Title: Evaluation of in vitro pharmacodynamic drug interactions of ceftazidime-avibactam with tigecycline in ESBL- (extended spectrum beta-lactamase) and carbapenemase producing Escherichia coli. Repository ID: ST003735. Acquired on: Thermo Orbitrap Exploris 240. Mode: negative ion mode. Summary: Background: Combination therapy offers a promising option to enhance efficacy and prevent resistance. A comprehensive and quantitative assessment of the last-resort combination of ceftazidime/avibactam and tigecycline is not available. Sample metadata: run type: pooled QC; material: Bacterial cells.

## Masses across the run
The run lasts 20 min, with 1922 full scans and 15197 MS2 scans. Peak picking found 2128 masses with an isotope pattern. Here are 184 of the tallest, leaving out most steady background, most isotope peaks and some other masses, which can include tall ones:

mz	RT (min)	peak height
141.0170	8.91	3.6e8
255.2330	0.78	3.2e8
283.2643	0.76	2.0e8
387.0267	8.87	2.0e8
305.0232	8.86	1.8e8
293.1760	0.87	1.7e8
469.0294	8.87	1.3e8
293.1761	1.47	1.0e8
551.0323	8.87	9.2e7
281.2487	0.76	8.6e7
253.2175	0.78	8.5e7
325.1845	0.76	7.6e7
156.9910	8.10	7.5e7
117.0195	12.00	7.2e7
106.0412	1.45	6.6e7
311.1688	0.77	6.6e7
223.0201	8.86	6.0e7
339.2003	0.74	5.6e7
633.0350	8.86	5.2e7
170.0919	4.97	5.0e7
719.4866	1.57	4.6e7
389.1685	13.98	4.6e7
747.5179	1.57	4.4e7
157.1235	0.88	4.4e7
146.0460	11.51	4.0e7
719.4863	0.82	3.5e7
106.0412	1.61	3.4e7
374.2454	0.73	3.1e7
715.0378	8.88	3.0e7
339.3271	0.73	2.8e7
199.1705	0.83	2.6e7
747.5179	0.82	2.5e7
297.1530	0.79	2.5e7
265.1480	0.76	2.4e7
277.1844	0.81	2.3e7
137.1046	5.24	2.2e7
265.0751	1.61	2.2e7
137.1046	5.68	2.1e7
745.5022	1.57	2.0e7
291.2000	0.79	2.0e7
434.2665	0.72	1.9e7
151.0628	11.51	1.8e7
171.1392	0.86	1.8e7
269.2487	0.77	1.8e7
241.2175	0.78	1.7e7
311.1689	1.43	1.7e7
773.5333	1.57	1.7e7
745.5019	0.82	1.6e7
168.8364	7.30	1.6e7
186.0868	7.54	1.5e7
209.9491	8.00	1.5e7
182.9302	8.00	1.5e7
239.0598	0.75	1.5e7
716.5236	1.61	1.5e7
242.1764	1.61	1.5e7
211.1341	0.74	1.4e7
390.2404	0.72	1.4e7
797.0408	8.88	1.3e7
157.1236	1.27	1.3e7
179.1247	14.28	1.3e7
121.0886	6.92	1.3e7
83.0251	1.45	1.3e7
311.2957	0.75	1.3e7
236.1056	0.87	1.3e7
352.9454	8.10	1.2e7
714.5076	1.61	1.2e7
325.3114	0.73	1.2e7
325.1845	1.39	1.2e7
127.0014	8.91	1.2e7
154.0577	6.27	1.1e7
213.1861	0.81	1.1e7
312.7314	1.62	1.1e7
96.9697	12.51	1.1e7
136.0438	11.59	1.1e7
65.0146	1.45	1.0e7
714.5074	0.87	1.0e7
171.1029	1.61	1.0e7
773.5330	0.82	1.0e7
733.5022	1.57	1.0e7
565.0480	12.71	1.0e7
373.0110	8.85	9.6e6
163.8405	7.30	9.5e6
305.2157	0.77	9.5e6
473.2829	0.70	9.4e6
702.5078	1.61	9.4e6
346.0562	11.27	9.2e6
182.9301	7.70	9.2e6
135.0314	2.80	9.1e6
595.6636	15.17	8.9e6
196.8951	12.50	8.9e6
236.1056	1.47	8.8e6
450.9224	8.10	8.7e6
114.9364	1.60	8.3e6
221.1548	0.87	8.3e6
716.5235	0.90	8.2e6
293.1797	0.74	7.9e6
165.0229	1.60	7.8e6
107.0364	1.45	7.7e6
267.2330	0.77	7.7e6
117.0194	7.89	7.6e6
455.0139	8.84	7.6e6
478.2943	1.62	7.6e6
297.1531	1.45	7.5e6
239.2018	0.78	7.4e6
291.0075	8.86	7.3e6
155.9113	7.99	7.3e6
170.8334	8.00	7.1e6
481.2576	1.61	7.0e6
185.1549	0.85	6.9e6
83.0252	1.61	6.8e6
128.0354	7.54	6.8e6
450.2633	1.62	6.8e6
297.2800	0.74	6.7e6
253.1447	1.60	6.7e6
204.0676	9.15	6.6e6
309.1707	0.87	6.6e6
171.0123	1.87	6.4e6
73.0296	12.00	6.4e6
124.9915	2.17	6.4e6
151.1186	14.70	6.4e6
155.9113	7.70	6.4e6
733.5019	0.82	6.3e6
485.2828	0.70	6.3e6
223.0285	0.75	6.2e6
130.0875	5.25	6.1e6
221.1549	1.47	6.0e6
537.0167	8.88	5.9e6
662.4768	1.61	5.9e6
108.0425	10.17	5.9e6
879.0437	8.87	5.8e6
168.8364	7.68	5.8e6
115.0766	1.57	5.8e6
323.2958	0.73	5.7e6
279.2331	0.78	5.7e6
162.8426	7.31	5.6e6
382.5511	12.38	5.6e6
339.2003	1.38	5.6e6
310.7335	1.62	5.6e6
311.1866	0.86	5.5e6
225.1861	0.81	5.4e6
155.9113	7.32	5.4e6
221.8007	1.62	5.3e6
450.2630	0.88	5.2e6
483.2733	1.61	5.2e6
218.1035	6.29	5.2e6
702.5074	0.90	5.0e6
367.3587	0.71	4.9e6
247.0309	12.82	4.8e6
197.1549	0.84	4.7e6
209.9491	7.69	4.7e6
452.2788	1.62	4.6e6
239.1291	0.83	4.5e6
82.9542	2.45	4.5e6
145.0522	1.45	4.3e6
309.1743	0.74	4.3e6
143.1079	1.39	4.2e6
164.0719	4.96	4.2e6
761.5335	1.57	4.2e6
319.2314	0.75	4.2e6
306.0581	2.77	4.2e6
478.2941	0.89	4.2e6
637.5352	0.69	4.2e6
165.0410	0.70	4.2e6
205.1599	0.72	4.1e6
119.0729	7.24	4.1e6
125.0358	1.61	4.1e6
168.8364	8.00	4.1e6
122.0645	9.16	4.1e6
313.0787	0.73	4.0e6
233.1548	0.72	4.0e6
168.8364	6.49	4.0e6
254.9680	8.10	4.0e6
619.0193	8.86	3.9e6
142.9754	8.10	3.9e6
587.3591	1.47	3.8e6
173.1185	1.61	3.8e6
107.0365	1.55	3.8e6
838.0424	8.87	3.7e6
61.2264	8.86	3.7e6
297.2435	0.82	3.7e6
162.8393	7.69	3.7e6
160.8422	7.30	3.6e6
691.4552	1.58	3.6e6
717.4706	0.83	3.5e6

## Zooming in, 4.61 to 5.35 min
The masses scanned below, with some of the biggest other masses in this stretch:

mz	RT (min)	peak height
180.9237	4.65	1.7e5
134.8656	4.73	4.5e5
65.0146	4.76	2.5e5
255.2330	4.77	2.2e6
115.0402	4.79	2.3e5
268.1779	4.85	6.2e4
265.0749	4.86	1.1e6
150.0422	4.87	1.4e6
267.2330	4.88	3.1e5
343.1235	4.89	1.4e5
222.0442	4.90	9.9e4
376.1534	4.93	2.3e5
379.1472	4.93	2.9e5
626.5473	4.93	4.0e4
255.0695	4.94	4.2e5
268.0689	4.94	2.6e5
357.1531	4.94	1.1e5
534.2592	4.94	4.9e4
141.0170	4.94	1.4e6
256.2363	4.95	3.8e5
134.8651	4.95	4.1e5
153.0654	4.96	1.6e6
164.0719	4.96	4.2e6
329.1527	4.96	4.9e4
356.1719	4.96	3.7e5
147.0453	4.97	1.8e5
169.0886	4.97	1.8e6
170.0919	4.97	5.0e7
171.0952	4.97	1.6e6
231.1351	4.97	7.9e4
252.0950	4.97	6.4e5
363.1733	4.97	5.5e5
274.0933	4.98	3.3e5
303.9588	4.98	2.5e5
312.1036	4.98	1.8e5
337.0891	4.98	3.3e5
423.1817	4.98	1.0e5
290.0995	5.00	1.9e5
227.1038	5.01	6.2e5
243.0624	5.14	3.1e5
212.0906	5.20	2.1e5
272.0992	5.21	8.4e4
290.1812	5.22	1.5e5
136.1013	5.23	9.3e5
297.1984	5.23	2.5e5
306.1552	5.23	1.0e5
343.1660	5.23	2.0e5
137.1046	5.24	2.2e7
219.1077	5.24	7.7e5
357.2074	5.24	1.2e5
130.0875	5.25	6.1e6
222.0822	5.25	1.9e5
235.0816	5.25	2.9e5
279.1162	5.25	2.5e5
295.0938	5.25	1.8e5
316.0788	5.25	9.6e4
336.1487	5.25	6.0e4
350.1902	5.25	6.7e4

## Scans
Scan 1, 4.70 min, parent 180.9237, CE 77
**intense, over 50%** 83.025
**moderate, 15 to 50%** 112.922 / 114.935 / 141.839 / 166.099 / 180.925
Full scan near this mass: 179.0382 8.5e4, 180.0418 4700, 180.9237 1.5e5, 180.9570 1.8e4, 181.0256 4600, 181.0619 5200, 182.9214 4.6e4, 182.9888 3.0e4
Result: No annotation.

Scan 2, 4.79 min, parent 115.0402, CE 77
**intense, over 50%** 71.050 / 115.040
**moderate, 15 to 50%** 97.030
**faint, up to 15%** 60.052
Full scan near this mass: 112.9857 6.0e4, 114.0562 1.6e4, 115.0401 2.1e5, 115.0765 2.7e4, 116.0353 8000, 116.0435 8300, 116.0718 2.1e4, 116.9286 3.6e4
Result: C5H7O3-; most likely C5H8O3 as [M-H]-. No structure assigned.
Fragment ions: 71.050: C4H7O-; 97.030: C5H5O2-; 115.040: precursor

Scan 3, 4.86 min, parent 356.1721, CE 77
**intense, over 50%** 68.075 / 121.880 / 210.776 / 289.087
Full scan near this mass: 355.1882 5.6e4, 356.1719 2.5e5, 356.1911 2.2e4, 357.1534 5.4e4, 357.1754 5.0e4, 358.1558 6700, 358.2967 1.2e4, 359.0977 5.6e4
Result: Tentative composition C17H26NO7-. A better scan would help confirm this. Much of the strong signal is not assigned to this ion.

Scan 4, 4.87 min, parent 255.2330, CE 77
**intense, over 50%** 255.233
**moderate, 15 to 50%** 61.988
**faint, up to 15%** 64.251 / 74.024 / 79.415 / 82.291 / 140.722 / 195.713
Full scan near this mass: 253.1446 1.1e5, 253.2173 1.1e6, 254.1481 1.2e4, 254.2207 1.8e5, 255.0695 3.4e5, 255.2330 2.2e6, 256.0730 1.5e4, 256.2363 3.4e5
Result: The ion is C16H31O2-. A better scan would help confirm this.

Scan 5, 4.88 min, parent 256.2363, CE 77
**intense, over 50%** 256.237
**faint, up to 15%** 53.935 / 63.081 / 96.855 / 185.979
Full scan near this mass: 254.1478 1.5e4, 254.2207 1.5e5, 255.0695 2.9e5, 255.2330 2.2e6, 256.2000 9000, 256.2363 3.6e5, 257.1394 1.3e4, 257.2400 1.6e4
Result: Tentative composition C16H31O2-. What was isolated is the M+1 isotope of that ion.

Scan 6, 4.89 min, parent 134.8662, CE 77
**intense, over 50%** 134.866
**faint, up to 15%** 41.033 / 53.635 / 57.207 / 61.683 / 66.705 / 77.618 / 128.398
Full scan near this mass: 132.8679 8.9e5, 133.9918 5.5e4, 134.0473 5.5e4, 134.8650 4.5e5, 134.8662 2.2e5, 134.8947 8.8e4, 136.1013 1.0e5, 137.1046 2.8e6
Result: Reads as inorganic or metal-containing ion. A better scan would help confirm this.

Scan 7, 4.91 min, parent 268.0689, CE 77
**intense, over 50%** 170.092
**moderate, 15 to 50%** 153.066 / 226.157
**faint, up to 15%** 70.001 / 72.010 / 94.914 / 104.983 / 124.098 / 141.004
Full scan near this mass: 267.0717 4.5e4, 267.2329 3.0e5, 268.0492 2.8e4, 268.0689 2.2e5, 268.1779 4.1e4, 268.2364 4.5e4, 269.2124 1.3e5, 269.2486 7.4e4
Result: Precursor loses H3PO4 to 170.092.

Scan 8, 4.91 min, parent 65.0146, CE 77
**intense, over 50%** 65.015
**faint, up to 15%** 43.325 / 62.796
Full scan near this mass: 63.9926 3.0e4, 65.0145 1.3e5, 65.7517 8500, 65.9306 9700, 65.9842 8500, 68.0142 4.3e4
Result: Tentative composition C3HN2-. A better scan would help confirm this.

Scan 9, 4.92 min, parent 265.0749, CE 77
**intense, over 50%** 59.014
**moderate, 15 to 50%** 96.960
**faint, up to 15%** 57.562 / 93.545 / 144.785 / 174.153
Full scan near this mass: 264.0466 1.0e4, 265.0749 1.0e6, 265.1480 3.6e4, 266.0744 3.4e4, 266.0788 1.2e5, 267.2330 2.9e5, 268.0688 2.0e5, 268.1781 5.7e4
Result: C10H17O6S-; most likely C10H18O6S as [M-H]-. No structure assigned. A better scan would help confirm this.
Fragment ions: 59.014: C2H3O2-; 96.960: HO4S-

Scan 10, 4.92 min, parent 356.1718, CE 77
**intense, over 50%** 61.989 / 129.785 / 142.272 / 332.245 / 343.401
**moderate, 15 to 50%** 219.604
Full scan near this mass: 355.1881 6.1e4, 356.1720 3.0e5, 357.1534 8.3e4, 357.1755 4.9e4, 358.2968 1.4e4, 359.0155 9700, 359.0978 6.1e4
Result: Tentative composition C17H26NO7-. Much of the strong signal is not assigned to this ion.

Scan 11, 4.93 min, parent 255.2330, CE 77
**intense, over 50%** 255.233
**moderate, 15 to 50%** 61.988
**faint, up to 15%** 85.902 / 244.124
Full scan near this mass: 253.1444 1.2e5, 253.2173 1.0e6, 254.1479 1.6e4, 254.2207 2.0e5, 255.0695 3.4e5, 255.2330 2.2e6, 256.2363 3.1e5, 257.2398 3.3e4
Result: The ion is C16H31O2-.

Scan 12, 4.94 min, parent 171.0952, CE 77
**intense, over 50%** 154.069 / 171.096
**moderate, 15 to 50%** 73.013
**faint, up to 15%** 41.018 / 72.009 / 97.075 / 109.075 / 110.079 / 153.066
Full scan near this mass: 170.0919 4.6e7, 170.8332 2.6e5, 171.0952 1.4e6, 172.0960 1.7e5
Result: Precursor loses NH3 to 154.069.

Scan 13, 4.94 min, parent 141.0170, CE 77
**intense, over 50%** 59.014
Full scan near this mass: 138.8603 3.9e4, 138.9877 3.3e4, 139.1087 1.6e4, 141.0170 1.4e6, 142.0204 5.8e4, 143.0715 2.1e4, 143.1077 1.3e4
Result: Tentative composition C4H6NaO4-. Another ion of the same compound would help confirm this.
Fragment ions: 59.014: C2H3O2-

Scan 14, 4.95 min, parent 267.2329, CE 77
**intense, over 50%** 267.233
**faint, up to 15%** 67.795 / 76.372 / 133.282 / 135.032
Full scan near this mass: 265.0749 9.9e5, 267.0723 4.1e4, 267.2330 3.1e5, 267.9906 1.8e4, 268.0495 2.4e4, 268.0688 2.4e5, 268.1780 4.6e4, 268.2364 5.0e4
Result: The ion is C17H31O2-. A better scan would help confirm this.

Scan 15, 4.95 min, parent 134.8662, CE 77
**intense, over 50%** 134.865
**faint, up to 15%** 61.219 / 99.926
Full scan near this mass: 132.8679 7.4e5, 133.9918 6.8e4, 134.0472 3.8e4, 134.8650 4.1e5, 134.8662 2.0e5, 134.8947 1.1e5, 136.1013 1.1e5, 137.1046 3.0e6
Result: Reads as inorganic or metal-containing ion. A better scan would help confirm this.

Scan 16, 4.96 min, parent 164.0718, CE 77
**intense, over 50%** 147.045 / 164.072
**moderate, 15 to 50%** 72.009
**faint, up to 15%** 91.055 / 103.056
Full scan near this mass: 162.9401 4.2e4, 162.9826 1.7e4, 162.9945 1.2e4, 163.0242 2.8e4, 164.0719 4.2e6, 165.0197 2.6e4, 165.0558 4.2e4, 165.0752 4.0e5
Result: The ion is C9H10NO2-. Class: Carboxylic acids and derivatives.
Fragment ions: 72.009: C2H2NO2-; 91.055: C7H7-; 103.056: C8H7-; 147.045: C9H7O2-; 164.072: precursor

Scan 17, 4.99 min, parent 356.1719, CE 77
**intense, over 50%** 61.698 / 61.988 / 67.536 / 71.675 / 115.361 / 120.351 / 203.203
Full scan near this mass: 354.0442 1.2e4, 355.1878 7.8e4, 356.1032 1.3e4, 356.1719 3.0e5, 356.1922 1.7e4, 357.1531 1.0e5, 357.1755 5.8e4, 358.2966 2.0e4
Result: Tentative composition C17H26NO7-. A better scan would help confirm this. Much of the strong signal is not assigned to this ion.

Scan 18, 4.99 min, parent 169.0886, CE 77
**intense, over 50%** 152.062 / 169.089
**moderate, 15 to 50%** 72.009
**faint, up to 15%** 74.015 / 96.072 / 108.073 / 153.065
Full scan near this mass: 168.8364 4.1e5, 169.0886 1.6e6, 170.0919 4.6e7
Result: Precursor loses NH3 to 152.062.

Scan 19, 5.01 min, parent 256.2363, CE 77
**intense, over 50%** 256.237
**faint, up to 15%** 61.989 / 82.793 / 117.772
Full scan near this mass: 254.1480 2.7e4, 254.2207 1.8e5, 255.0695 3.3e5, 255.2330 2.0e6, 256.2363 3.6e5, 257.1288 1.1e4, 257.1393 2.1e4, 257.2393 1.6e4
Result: Tentative composition C16H31O2-. What was isolated is the M+1 isotope of that ion.

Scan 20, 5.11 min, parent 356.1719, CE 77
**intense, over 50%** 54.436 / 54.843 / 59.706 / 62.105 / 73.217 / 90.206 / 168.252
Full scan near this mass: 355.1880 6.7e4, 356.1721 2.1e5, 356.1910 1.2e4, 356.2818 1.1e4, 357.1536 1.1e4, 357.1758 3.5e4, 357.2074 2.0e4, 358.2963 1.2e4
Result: Tentative composition C17H26NO7-. A better scan would help confirm this. Much of the strong signal is not assigned to this ion.

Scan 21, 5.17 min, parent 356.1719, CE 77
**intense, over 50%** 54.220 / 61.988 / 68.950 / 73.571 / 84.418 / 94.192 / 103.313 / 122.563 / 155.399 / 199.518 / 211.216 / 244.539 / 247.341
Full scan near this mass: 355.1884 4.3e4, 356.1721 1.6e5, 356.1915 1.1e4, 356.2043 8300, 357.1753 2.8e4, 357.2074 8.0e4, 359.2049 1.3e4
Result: Tentative composition C17H26NO7-. A better scan would help confirm this. Much of the strong signal is not assigned to this ion.

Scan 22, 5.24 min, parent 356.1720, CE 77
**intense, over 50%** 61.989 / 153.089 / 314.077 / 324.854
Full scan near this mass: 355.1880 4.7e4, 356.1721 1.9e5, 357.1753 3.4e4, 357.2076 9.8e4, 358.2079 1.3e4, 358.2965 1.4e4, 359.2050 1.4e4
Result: Tentative composition C17H26NO7-. A better scan would help confirm this. Much of the strong signal is not assigned to this ion.

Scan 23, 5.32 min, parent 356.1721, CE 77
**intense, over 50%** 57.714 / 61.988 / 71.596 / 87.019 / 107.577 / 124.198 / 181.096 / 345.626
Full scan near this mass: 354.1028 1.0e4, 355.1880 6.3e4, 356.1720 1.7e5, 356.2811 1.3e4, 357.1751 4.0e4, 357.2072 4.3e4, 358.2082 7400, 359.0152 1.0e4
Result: Tentative composition C17H26NO7-. A better scan would help confirm this. Much of the strong signal is not assigned to this ion.

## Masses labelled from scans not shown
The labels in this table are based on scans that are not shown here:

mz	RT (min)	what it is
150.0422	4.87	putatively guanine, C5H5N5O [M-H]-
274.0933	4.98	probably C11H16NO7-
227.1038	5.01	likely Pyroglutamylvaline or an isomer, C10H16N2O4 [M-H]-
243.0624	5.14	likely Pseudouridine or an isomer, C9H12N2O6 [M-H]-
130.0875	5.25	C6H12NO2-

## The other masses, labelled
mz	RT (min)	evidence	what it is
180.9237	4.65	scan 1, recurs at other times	unknown (perhaps background, or a peak's tail)
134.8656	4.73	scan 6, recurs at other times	probably an inorganic or metal-containing ion (perhaps background, or a peak's tail)
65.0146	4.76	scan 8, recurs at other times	tentatively C3HN2- (perhaps background, or a peak's tail)
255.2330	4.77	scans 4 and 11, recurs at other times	probably C16H31O2- (perhaps background, or a peak's tail)
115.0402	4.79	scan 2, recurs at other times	probably C5H8O3 [M-H]- (perhaps background, or a peak's tail)
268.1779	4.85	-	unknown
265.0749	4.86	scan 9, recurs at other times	probably C10H18O6S [M-H]- (perhaps background, or a peak's tail)
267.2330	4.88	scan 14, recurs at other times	probably C17H31O2- (perhaps background, or a peak's tail)
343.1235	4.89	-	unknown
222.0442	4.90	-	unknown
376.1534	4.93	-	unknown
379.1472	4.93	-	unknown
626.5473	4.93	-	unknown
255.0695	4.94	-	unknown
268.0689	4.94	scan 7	unknown
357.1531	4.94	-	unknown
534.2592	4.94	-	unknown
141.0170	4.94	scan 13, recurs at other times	tentatively C4H6NaO4- (perhaps background, or a peak's tail)
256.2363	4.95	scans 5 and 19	perhaps an isotope peak of C16H31O2-
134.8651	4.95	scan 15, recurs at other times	probably an inorganic or metal-containing ion (perhaps background, or a peak's tail)
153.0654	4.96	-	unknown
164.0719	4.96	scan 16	C9H10NO2-
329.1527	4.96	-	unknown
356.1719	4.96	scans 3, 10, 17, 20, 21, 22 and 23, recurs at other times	tentatively C17H26NO7- (the spectrum may be mixed) (perhaps background, or a peak's tail)
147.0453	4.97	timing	probably an in-source fragment of the molecule that gives 164.0719 (C9H10NO2-)
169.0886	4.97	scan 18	unknown
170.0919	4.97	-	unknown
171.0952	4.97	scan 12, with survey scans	probably an isotope peak of 170.0919
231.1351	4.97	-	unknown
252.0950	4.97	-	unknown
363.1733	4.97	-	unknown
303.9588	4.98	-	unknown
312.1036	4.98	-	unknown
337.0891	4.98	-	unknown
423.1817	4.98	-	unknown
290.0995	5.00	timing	probably [M+NO3]- of the molecule that gives 227.1038 (likely Pyroglutamylvaline or an isomer)
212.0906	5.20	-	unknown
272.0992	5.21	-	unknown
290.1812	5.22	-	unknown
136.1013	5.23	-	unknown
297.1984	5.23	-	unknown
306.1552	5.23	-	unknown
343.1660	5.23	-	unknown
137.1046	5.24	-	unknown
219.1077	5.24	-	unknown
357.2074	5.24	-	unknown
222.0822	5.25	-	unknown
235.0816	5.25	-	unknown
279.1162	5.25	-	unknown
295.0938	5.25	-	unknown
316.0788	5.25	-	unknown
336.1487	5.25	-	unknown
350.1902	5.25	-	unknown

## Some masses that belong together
- At 5.01 min, 2 masses probably come from one molecule, likely Pyroglutamylvaline or an isomer (C10H16N2O4): 227.1038 [M-H]- and 290.0995 [M+NO3]-.